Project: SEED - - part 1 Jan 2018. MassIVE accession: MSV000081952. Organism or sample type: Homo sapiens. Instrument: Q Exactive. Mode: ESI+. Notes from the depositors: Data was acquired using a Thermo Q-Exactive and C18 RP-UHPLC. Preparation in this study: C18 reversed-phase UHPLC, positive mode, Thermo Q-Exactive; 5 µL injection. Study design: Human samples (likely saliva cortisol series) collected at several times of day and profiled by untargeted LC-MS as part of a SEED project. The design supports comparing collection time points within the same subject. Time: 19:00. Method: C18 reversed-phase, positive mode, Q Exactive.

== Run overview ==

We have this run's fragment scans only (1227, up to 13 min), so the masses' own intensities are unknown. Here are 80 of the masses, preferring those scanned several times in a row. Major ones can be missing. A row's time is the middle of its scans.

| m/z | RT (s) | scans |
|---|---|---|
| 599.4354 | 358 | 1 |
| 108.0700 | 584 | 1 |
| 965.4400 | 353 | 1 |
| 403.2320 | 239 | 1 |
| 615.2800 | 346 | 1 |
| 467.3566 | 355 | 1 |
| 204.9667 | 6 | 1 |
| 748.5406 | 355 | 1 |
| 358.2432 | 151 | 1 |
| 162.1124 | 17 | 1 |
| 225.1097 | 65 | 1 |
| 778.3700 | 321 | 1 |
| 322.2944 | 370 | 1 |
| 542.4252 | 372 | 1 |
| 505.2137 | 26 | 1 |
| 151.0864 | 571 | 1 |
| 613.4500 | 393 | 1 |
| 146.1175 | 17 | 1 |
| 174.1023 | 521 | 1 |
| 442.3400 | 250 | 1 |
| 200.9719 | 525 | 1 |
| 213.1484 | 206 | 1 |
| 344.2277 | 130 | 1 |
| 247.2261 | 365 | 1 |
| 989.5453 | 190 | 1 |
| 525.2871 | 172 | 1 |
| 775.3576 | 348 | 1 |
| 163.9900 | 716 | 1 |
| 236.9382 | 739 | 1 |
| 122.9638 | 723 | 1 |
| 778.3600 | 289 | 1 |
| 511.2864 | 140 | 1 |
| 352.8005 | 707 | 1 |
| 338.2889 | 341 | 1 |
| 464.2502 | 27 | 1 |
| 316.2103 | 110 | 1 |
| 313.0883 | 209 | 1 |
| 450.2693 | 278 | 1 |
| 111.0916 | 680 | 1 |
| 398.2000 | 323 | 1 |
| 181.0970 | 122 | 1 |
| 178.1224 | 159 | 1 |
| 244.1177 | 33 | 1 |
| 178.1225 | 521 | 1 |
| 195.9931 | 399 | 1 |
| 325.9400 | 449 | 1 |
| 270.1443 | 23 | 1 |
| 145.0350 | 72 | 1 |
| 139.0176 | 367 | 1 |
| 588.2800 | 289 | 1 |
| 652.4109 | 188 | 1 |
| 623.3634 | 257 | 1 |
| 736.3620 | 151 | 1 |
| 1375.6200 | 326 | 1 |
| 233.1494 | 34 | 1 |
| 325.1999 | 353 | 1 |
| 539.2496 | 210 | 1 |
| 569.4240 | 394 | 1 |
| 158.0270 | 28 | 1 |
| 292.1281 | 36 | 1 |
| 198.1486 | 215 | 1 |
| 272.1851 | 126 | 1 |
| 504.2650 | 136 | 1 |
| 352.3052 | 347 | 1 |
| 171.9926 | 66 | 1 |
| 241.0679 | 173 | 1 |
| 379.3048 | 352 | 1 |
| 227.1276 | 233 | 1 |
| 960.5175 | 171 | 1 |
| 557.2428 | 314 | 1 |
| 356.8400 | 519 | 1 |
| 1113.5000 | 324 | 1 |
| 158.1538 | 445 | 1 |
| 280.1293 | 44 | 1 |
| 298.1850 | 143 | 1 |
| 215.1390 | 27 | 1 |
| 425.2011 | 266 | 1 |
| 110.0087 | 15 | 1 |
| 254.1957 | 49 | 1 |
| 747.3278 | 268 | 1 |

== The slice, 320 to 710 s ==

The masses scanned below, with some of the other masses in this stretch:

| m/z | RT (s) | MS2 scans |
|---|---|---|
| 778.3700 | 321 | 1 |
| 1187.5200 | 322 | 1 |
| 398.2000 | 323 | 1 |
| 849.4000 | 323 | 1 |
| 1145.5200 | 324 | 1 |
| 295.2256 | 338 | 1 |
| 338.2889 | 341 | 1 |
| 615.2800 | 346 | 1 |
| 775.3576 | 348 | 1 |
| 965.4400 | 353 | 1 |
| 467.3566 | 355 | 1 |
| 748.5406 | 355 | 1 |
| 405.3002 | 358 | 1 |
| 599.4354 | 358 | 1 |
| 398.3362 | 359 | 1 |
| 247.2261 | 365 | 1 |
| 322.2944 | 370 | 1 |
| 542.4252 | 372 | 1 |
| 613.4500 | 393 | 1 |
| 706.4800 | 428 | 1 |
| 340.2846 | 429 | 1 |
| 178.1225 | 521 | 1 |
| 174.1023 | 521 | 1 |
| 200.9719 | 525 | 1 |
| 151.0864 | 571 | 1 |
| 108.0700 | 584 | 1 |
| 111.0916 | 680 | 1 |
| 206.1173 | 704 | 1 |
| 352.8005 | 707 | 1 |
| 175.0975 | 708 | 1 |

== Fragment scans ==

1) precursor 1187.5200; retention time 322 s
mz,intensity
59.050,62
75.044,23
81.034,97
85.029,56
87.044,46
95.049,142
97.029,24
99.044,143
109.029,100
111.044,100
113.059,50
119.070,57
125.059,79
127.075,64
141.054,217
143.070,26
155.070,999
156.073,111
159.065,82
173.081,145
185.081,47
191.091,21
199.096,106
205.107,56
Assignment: Fragments with one fitting formula: 155.070 C8H11O3+, 141.054 C7H9O3+, 111.044 C6H7O2+, 99.044 C5H7O2+, 95.049 C6H7O+.

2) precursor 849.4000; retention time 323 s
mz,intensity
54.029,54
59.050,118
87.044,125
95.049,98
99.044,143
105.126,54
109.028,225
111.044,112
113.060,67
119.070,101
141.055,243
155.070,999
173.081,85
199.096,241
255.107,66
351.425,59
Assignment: Fragments with one fitting formula: 155.070 C8H11O3+, 141.055 C7H9O3+, 109.028 C6H5O2+, 99.044 C5H7O2+, 87.044 C4H7O2+.

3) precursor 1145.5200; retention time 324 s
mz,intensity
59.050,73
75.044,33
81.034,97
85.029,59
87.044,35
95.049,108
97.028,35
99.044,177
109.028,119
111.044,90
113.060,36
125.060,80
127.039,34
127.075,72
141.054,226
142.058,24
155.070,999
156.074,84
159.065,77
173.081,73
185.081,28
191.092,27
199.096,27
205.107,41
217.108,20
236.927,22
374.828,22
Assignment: Fragments with one fitting formula: 155.070 C8H11O3+, 141.054 C7H9O3+, 109.028 C6H5O2+, 99.044 C5H7O2+, 95.049 C6H7O+.

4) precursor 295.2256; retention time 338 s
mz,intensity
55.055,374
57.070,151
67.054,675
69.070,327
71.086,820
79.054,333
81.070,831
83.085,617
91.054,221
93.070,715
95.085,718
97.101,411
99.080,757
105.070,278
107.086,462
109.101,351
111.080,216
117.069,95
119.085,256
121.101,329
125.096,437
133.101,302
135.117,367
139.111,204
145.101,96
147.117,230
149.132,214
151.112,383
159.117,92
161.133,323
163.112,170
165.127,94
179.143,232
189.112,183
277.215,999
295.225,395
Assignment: Precursor loses H2O to 277.215. Fragment formulas: 277.215 C18H29O2+, 81.070 C6H9+, 71.086 C5H11+. Likely formula C18H30O3 ([M+H]+, ion C18H31O3+). Confidence 0.96. Class: Fatty Acyls.

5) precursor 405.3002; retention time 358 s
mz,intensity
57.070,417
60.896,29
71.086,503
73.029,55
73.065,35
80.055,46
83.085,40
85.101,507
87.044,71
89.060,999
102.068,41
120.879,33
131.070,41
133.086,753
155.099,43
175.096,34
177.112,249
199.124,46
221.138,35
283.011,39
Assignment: Fragments with one fitting formula: 133.086 C6H13O3+, 89.060 C4H9O2+, 85.101 C6H13+, 71.086 C5H11+, 57.070 C4H9+.

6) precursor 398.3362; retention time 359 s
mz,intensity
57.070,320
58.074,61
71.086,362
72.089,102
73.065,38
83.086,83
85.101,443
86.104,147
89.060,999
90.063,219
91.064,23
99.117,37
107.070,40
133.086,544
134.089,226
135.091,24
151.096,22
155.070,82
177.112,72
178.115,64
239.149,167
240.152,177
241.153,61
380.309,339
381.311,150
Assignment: Fragments with one fitting formula: 133.086 C6H13O3+, 89.060 C4H9O2+, 85.101 C6H13+, 71.086 C5H11+, 57.070 C4H9+.

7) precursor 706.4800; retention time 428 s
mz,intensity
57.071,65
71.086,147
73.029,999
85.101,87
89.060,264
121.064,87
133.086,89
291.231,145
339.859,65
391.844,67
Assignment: Formula candidates: C40H69NO7P+ 0.65. Top candidate: [M+H]+ of C40H68NO7P. Under C40H69NO7P+: peaks explained: 291.231 C19H31O2+, 73.029 C3H5O2+, 71.086 C5H11+.

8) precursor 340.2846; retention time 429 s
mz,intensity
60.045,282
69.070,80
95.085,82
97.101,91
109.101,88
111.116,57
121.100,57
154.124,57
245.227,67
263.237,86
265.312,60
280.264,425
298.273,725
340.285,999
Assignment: Precursor loses C2H4O2 to 280.264. Fragment formulas: 280.264 C18H34NO+, 263.237 C18H31O+, 109.101 C8H13+, 97.101 C7H13+, 95.085 C7H11+, 60.045 C2H6NO+. Ion formula C20H38NO3+; adduct and structure open. Confidence 1.00.

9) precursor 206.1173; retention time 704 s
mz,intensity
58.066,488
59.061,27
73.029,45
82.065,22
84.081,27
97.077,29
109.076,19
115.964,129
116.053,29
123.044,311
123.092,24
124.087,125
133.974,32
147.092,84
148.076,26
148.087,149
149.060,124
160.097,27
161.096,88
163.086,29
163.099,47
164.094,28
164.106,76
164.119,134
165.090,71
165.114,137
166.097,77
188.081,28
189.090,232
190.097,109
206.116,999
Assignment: Precursor loses NH3 to 189.090, C2H2O to 164.106, CH3NO to 161.096. Formula candidates: C12H16NO2+ 0.73. Under C12H16NO2+: fragment formulas: 189.090 C12H13O2+, 149.060 C9H9O2+, 123.044 C7H7O2+, 58.066 C3H8N+.

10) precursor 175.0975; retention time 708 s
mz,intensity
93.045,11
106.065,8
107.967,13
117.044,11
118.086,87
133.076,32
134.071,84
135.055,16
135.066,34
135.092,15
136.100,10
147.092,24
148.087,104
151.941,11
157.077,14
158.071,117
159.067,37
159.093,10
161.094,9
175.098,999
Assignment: Precursor loses NH3 to 158.071, HCN to 148.087. Fragments: 159.067 C8H7N4+, 158.071 C9H8N3+, 148.087 C8H10N3+, 134.071 C7H8N3+. Ion formula probably C9H11N4+. Confidence 0.70.

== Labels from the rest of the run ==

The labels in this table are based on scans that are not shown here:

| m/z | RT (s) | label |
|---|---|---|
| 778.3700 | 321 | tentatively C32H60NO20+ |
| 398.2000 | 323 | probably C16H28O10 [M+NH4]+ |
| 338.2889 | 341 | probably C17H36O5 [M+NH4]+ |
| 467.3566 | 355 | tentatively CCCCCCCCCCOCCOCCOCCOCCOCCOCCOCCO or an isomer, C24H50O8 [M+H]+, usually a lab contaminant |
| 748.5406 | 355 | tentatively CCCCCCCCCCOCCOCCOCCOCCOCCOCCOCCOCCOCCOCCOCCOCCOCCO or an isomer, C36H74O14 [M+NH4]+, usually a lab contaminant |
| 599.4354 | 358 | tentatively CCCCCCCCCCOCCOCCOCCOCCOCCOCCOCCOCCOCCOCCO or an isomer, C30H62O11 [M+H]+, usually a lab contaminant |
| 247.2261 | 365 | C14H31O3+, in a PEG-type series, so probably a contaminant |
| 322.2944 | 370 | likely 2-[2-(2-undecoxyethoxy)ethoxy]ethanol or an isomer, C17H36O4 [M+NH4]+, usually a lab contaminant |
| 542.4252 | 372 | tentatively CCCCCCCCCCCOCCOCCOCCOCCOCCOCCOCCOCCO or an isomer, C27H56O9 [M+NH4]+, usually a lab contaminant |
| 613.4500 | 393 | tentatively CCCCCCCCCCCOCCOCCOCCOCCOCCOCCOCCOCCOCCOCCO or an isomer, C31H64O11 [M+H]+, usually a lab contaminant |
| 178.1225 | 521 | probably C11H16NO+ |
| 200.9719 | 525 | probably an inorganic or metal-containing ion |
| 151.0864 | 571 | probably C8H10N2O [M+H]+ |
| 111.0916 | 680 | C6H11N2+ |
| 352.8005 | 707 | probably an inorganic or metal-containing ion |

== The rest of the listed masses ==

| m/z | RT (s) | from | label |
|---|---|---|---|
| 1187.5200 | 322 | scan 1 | unknown |
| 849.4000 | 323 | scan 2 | unknown |
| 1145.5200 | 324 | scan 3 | unknown |
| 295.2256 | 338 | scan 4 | probably C18H30O3 [M+H]+ |
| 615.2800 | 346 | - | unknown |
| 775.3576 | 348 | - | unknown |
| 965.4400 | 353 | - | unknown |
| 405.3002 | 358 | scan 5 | unknown |
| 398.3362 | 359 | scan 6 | unknown |
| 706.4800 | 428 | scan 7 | unknown |
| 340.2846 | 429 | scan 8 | C20H38NO3+ |
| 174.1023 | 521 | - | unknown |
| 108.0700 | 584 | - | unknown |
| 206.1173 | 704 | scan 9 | unknown |
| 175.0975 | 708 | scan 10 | tentatively C9H11N4+ |